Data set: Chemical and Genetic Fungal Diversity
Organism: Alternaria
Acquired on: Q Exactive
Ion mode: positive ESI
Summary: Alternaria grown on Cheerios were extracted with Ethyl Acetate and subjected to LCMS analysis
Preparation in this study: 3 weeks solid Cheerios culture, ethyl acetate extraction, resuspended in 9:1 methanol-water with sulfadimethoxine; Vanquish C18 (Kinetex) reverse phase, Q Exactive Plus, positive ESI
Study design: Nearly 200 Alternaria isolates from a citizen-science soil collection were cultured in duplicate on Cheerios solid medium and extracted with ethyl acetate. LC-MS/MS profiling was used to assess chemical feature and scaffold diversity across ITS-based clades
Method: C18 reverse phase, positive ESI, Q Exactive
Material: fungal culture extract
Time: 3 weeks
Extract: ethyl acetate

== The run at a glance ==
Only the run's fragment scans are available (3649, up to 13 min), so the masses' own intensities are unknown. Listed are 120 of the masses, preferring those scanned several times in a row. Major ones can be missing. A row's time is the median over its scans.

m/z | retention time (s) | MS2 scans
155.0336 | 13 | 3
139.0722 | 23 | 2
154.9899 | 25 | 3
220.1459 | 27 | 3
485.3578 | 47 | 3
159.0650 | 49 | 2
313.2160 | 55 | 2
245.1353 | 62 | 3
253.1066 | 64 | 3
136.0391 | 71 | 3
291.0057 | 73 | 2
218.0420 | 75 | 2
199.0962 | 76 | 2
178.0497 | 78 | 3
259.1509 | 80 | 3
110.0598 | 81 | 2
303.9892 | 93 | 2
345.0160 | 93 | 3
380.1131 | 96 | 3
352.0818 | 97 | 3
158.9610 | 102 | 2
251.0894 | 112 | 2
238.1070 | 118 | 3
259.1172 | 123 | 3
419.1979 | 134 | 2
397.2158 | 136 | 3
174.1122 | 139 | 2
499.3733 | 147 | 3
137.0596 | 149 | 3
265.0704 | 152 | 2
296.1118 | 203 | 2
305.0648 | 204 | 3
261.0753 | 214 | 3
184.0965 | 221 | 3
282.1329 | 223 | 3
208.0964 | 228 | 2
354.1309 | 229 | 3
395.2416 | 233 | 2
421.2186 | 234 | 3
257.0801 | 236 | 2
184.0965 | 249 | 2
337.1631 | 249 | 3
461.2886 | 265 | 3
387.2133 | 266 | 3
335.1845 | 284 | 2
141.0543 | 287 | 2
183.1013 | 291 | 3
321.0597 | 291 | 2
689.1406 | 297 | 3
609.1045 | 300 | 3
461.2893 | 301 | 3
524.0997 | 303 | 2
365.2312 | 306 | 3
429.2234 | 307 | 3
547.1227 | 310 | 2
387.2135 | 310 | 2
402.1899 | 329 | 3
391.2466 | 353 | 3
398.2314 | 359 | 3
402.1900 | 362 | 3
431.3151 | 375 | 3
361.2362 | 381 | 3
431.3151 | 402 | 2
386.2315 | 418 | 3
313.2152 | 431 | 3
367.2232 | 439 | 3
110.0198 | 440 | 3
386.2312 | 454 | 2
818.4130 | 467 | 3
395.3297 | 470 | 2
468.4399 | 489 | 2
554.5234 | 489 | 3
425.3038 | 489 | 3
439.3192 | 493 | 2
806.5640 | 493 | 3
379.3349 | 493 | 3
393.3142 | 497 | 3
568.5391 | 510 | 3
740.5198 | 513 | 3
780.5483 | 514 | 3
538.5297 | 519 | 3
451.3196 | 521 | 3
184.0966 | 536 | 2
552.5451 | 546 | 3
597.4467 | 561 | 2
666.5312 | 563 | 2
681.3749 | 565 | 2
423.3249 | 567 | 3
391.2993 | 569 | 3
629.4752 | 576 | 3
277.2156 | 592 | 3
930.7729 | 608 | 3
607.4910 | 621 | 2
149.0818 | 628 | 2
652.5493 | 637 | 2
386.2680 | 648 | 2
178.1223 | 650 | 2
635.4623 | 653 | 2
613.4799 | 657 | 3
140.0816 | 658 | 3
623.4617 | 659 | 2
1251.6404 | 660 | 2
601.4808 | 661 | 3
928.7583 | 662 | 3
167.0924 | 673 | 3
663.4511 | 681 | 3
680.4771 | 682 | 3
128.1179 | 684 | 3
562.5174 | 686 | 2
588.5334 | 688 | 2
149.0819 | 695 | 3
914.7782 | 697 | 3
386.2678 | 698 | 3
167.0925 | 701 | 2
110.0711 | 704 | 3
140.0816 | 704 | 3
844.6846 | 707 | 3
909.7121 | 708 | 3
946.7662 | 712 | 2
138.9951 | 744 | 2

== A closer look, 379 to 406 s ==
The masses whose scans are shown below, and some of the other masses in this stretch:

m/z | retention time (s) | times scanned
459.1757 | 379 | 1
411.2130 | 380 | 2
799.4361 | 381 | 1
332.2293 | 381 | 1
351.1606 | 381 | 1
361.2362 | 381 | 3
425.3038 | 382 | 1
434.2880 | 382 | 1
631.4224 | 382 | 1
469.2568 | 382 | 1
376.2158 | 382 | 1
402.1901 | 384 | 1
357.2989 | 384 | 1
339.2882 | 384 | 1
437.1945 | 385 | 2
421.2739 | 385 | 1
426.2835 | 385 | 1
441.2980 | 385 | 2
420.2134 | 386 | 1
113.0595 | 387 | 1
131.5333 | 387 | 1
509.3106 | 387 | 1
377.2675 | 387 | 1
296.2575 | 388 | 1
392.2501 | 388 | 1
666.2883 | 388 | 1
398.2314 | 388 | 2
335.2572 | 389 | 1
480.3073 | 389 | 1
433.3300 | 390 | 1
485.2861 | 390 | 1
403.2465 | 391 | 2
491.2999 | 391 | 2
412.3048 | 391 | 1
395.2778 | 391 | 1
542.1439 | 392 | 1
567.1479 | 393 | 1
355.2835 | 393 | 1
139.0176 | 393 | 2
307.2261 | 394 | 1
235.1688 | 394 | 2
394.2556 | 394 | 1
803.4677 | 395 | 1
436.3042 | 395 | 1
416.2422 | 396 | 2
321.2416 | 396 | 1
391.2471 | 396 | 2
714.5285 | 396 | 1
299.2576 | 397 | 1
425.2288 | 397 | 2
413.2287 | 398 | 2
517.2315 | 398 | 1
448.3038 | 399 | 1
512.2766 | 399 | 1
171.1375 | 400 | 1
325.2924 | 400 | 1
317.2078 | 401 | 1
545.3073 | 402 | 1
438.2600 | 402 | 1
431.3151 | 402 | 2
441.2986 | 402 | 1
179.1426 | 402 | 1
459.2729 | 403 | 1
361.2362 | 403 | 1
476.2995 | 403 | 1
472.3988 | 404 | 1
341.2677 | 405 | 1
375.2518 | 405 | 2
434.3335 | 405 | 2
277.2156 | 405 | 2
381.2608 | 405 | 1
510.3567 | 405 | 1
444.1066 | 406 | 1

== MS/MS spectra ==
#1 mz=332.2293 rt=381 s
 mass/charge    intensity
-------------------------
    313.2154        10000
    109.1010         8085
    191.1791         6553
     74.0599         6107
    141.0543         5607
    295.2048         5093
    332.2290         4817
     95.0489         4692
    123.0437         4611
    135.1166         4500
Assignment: Likely formula C21H30O3 ([M+H]+, ion C21H31O3+). The selected precursor is its M+1 isotope peak.

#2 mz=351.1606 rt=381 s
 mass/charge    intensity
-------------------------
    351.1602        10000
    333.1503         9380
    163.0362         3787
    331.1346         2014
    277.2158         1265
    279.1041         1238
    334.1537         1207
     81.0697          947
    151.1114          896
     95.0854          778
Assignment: Neutral losses: H2O to 333.1503. Small ions: 151.1114 C10H15O+, 95.0854 C7H11+, 81.0697 C6H9+. No confident formula. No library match.

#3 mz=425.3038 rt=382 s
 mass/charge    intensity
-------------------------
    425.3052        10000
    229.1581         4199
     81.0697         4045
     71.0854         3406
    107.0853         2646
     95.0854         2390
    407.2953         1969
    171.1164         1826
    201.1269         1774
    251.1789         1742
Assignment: Tentative composition C28H41O3+. A better scan would help confirm this.

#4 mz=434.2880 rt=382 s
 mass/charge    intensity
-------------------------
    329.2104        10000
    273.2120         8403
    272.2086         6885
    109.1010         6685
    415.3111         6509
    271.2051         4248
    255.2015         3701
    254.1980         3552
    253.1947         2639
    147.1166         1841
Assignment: Peaks explained: 329.2104 C21H29O3+, 109.1010 C8H13+. Likely formula C25H36O5 ([M+NH4]+, ion C25H40NO5+).

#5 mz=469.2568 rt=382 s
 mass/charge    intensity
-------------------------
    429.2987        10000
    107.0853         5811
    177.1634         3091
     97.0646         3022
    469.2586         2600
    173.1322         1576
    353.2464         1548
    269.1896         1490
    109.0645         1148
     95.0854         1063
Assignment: Tentative composition C26H38NaO6+. Another ion of the same compound would help confirm this.

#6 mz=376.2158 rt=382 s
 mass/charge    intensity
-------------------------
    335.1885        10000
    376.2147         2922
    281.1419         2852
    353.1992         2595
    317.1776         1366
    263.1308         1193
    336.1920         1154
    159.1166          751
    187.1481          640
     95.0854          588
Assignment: Small ions: 159.1166 C12H15+, 95.0854 C7H11+. No confident formula. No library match.

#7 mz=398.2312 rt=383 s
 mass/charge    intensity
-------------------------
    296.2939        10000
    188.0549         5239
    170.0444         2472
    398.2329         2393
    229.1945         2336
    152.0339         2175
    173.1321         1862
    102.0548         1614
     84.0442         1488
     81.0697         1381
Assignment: Tentative composition C24H32NO4+. A better scan would help confirm this.

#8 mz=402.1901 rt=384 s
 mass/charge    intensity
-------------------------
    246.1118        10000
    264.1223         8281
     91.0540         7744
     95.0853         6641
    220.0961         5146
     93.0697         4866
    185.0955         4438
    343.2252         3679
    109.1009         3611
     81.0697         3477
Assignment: Tentative composition C22H28NO6+.
Possible structures for C22H27NO6 [M+H]+ (probability): Tirandalydigin, CC(C=CC(O)=C1C(=O)CNC1=O)=CC(C)C1OC2(C)OC(C=CC23CO3)C1C 20%; not listed 80%

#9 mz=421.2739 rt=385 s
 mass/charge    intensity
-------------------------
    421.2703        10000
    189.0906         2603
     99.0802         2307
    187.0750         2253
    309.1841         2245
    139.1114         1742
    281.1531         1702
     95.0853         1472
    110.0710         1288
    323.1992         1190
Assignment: Small ions: 139.1114 C9H15O+, 99.0802 C6H11O+, 95.0853 C7H11+. Ranked ion formulas (unconfirmed): C28H37O3+ 0.69. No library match.

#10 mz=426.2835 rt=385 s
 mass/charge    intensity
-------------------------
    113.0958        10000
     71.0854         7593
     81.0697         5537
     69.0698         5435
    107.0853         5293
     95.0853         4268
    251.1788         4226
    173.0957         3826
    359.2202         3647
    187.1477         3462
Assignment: Likely formula C23H36O6 ([M+NH4]+, ion C23H40NO6+). A better scan would help confirm this.

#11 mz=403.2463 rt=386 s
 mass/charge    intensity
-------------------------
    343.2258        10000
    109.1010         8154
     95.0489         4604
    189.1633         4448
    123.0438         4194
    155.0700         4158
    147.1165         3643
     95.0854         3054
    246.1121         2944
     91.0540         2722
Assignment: Neutral losses: C2H4O2 to 343.2258. Assigned ions: 343.2258 C22H31O3+, 109.1010 C8H13+, 95.0489 C6H7O+. Likely formula C24H34O5 ([M+H]+, ion C24H35O5+).

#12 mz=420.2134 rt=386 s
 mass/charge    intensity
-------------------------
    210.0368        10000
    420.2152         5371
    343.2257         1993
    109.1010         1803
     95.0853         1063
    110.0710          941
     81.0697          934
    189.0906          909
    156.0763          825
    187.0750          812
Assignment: Tentative composition C24H31NNaO4+. Possibly formed in the source.

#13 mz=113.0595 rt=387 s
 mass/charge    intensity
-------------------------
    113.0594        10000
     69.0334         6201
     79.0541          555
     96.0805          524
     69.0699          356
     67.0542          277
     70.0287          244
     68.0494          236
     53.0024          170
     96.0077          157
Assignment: Peaks explained: 69.0699 C5H9+, 69.0334 C4H5O+, 67.0542 C5H7+. [M+H-H2O]+ of C6H10O3; best candidate, uncertain: (Hydroxyethyl)methacrylate, C=C(C)C(=O)OCCO.
Possible structures for C6H10O3 [M+H-H2O]+ (probability): (Hydroxyethyl)methacrylate, C=C(C)C(=O)OCCO 67%; not listed 33%

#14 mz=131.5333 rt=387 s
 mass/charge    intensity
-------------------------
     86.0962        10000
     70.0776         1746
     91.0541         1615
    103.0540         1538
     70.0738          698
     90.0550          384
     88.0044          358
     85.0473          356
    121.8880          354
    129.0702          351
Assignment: No confident formula. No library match.

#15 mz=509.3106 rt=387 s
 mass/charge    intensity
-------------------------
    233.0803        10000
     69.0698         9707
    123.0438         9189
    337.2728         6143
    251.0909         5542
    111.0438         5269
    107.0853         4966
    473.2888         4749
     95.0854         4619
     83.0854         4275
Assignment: Neutral losses: 2 H2O to 473.2888. Tentative composition C28H45O8+. Another ion of the same compound would help confirm this.

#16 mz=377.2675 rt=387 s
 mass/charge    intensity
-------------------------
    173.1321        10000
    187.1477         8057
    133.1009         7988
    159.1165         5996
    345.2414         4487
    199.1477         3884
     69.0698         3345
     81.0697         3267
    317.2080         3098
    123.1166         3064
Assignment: Neutral losses: CH4O to 345.2414. Likely formula C23H36O4 ([M+H]+, ion C23H37O4+).

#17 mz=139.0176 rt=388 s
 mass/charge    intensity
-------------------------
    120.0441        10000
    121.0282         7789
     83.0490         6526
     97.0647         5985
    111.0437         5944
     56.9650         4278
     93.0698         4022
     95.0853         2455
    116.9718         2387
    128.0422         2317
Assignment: Likely calcium adduct ion: CaC4H7N2O+. A better scan would help confirm this.

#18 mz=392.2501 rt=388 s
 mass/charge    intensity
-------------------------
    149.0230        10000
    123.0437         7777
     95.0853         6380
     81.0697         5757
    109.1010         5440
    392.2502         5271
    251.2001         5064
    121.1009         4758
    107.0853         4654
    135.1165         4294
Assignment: Likely formula C23H34O5 ([M+H]+, ion C23H35O5+). The selected precursor is its M+1 isotope peak.

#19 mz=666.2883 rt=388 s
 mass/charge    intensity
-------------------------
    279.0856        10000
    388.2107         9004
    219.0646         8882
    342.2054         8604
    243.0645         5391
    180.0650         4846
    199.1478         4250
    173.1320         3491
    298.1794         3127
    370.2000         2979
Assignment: Ranked ion formulas (unconfirmed): C36H44NO11+ 0.70. Under C36H44NO11+: fragment formulas: 388.2107 C22H30NO5+, 279.0856 C14H15O6+. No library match.

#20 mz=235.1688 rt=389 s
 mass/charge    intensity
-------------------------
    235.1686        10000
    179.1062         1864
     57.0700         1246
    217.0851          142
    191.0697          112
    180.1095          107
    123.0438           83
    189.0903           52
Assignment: Neutral losses: C4H8 to 179.1062. Fragments: 179.1062 C11H15O2+, 57.0700 C4H9+. Likely 3,5-Ditert-butyl-4-hydroxybenzaldehyde, CC(C)(C)c1cc(C=O)cc(C(C)(C)C)c1O (C15H22O2, [M+H]+).
Possible structures for C15H22O2 [M+H]+ (probability): 3,5-Ditert-butyl-4-hydroxybenzaldehyde, CC(C)(C)c1cc(C=O)cc(C(C)(C)C)c1O 88%; 3,5-Di-tert-butylsalicylaldehyde, CC(C)(C)c1cc(C=O)c(O)c(C(C)(C)C)c1 6%; not listed 6%

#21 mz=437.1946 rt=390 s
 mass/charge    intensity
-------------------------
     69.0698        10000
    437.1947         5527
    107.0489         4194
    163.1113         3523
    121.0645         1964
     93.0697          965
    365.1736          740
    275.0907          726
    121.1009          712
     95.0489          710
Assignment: Tentative composition C26H29O6+.

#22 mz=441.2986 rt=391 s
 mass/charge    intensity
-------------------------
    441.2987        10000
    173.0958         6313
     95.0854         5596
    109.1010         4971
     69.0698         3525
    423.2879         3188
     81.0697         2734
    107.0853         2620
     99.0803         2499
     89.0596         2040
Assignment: Neutral losses: H2O to 423.2879. Assigned ions: 423.2879 C28H39O3+, 173.0958 C12H13O+, 109.1010 C8H13+, 95.0854 C7H11+, 81.0697 C6H9+, 69.0698 C5H9+. Likely formula C28H40O4 ([M+H]+, ion C28H41O4+).

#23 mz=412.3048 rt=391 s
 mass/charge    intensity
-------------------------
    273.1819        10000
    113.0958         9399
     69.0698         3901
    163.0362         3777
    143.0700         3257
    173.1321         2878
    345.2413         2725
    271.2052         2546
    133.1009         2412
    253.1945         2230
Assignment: Peaks explained: 143.0700 C7H11O3+, 113.0958 C7H13O+, 69.0698 C5H9+. Composition C23H42NO5+; not identified further.

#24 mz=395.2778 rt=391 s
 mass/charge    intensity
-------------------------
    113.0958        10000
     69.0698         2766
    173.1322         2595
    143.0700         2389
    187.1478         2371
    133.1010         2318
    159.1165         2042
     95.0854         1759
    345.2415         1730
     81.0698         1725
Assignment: Assigned ions: 173.1322 C13H17+, 113.0958 C7H13O+, 69.0698 C5H9+. Tentative composition C23H39O5+.

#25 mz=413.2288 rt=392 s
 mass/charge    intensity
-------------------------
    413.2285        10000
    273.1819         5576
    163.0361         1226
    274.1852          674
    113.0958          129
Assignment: [M+Na]+ of C23H34O5; a weak lead is Tricycloalternarene D, CC(=O)COC(C)CCCC(C)C1=CCC2(C)OC3=C(CC12)C(=O)C(O)CC3 or something close to it.
Possible structures for C23H34O5 [M+Na]+ (probability): Tricycloalternarene D, CC(=O)COC(C)CCCC(C)C1=CCC2(C)OC3=C(CC12)C(=O)C(O)CC3 42%; CC(=O)OCC(C)CCCC(C)C1=CCC2(C)OC3=C(CC12)C(=O)C(O)CC3 10%; not listed 48%

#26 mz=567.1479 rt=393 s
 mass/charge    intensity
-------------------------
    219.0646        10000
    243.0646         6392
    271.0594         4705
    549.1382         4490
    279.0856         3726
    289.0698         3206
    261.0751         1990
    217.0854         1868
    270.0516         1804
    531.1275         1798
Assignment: Composition C29H27O12+; not identified further.

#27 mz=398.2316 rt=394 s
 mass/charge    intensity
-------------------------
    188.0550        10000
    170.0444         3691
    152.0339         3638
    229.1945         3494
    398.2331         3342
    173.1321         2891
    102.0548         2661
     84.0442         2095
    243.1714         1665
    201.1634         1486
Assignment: Likely formula C24H31NO4 ([M+H]+, ion C24H32NO4+).
Possible structures for C24H31NO4 [M+H]+ (probability): Altercrasin E, CC=CC1C=C2C=CC3CC(C)CCC3C2(C)C(=O)C12C(=O)NC(C(C)O)C2=O 15%; CC=CC=CC1C=CC2CC(C)C=CC2C1(C)C(O)=C1C(=O)NC(C(C)O)C1=O (in silico) 10%; not listed 75%

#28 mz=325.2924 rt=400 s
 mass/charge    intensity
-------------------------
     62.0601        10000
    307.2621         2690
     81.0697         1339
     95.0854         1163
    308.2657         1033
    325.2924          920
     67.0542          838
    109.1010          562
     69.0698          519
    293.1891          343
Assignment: Tentatively the lipid NAE 18:2 (C20H37NO2, [M+H]+). The selected precursor is its M+1 isotope peak.

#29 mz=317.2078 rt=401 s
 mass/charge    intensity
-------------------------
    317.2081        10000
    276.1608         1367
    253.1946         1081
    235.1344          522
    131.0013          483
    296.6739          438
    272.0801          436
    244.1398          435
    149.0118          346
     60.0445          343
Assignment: Tentative composition C18H30NaO3+. A better scan would help confirm this.

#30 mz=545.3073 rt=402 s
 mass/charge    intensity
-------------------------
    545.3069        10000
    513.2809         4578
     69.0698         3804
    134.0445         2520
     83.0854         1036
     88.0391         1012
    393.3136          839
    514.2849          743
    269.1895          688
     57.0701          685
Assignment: Neutral losses: CH4O to 513.2809. Assigned ions: 513.2809 C28H42NaO7+, 83.0854 C6H11+, 69.0698 C5H9+. Tentative composition C29H46NaO8+.

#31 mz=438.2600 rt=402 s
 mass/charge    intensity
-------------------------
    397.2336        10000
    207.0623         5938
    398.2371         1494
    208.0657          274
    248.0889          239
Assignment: Likely formula C25H37NO4 ([M+Na]+, ion C25H37NNaO4+). Another ion of the same compound would help confirm this.

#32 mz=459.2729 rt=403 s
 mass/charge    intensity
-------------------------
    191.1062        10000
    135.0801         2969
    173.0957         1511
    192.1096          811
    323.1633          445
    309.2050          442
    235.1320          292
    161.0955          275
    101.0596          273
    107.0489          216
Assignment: Assigned product ions: 309.2050 C18H29O4+, 191.1062 C12H15O2+, 173.0957 C12H13O+, 135.0801 C9H11O+. Likely CCCCOCCOCC(O)COc1ccc(C(C)(C)c2ccc(OCC3CO3)cc2)cc1 (C27H38O6, [M+H]+). Likely class: Benzene and substituted derivatives.
Possible structures for C27H38O6 [M+H]+ (probability): CCCCOCCOCC(O)COc1ccc(C(C)(C)c2ccc(OCC3CO3)cc2)cc1 71%; not listed 29%

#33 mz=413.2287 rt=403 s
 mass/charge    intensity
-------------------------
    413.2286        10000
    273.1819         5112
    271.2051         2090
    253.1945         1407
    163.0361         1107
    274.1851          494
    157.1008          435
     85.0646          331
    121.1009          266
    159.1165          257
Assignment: Likely formula C23H34O5 ([M+Na]+, ion C23H34NaO5+).

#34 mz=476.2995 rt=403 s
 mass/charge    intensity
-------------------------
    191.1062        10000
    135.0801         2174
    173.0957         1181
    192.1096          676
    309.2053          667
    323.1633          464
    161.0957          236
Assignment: Elutes with scan 32, and the two masses fit one molecule, C27H38O6, as [M+H]+ there and [M+NH4]+ here. Fragment formulas: 309.2053 C18H29O4+, 191.1062 C12H15O2+, 173.0957 C12H13O+, 135.0801 C9H11O+. Likely CCCCOCCOCC(O)COc1ccc(C(C)(C)c2ccc(OCC3CO3)cc2)cc1 (C27H38O6, [M+NH4]+).
Possible structures for C27H38O6 [M+NH4]+ (probability): CCCCOCCOCC(O)COc1ccc(C(C)(C)c2ccc(OCC3CO3)cc2)cc1 78%; not listed 22%

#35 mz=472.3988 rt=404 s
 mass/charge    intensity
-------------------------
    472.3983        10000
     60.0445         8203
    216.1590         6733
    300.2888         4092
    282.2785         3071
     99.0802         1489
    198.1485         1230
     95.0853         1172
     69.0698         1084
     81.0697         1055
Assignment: Peaks explained: 300.2888 C18H38NO2+, 216.1590 C11H22NO3+, 60.0445 C2H6NO+. Tentatively the lipid Cer 27:1;O4 (C27H53NO5, [M+H]+).

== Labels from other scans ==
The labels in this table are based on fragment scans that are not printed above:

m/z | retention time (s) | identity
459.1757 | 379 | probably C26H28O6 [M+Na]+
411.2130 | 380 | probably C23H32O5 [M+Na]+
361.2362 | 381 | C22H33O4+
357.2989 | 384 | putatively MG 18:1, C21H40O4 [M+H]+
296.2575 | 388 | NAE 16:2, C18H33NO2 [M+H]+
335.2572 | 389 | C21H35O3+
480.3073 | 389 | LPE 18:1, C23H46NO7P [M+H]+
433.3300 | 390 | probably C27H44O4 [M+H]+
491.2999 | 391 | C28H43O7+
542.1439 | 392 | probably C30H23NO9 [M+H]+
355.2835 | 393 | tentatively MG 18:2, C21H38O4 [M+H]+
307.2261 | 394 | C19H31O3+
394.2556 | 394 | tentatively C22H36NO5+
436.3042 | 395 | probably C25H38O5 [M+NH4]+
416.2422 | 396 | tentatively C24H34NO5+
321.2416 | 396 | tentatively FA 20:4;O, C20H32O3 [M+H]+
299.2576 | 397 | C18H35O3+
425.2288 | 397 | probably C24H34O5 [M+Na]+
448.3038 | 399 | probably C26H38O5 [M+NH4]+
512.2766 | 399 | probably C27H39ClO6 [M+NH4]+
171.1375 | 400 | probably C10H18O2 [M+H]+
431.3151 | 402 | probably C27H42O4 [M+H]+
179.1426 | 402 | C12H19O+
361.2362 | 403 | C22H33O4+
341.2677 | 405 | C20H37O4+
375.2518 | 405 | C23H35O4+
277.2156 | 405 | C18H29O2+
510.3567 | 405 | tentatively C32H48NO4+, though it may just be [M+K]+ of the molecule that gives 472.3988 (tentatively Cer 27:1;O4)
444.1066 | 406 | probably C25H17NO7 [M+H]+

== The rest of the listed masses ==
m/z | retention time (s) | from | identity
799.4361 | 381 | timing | probably [2M+Na]+ of the molecule that gives 411.2130 (C23H32O5)
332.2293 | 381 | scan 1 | perhaps an isotope peak of C21H31O3+
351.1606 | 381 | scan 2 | no label
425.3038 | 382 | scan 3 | tentatively C28H41O3+
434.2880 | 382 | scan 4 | probably C25H36O5 [M+NH4]+
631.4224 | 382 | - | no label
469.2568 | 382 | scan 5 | tentatively C26H38NaO6+
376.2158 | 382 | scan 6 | no label
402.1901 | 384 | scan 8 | tentatively C22H28NO6+
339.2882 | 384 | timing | probably [M+H-H2O]+ of the molecule that gives 357.2989 (putatively MG 18:1)
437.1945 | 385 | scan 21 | tentatively C26H29O6+
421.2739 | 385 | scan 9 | no label
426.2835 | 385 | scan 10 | probably C23H36O6 [M+NH4]+
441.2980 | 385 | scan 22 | probably C28H40O4 [M+H]+
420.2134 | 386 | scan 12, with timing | probably [M+Na]+ of the molecule that gives 398.2314 (C24H31NO4)
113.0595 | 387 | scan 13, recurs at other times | tentatively (Hydroxyethyl)methacrylate, C6H10O3 [M+H-H2O]+, usually a lab contaminant (perhaps background, or a peak's tail)
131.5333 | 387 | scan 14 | no label
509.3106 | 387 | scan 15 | tentatively C28H45O8+
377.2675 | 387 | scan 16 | probably C23H36O4 [M+H]+
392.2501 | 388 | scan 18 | perhaps an isotope peak of C23H35O5+
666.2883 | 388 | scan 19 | no label
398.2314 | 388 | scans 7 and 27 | probably C24H31NO4 [M+H]+
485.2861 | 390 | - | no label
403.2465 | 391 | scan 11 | probably C24H34O5 [M+H]+
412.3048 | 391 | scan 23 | C23H42NO5+
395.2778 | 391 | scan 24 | tentatively C23H39O5+
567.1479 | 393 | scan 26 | C29H27O12+
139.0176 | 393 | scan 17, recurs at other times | probably a calcium adduct ion (perhaps background, or a peak's tail)
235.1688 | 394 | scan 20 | likely 3,5-Ditert-butyl-4-hydroxybenzaldehyde, C15H22O2 [M+H]+, usually a lab contaminant
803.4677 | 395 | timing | probably [2M+Na]+ of the molecule that gives 413.2287 (tentatively Tricycloalternarene D or an isomer)
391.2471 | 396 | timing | probably [M+H]+ of the molecule that gives 413.2287 (tentatively Tricycloalternarene D or an isomer)
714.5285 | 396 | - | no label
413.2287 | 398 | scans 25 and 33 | tentatively Tricycloalternarene D or an isomer, C23H34O5 [M+Na]+
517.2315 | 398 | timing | probably [M+Na]+ of the molecule that gives 512.2766 (C27H39ClO6)
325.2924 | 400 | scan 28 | perhaps an isotope peak of C20H38NO2+
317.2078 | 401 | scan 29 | tentatively C18H30NaO3+
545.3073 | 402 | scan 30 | tentatively C29H46NaO8+
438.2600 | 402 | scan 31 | probably C25H37NO4 [M+Na]+
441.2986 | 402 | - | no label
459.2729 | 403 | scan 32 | likely CCCCOCCOCC(O)COc1ccc(C(C)(C)c2ccc(OCC3CO3)cc2)cc1, C27H38O6 [M+H]+, usually a lab contaminant
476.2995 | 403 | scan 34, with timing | probably [M+NH4]+ of the molecule that gives 459.2729 (C27H38O6), usually a lab contaminant
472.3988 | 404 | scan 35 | tentatively Cer 27:1;O4, C27H53NO5 [M+H]+
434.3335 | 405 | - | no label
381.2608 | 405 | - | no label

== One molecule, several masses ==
- At 380 s, 2 masses probably come from one molecule, C23H32O5: 411.2130 [M+Na]+ and 799.4361 [2M+Na]+.
- At 384 s, 2 masses probably come from one molecule, putatively MG 18:1 (C21H40O4): 357.2989 [M+H]+ and 339.2882 [M+H-H2O]+.
- At 388 s, 2 masses probably come from one molecule, C24H31NO4: 398.2314 [M+H]+ and 420.2134 [M+Na]+.
- At 398 s, 3 masses probably come from one molecule, tentatively Tricycloalternarene D or an isomer (C23H34O5): 413.2287 [M+Na]+, 391.2471 [M+H]+ and 803.4677 [2M+Na]+.
- At 399 s, 2 masses probably come from one molecule, C27H39ClO6: 512.2766 [M+NH4]+ and 517.2315 [M+Na]+.
- At 403 s, 2 masses probably come from one molecule, likely CCCCOCCOCC(O)COc1ccc(C(C)(C)c2ccc(OCC3CO3)cc2)cc1 (C27H38O6), usually a lab contaminant: 459.2729 [M+H]+ and 476.2995 [M+NH4]+.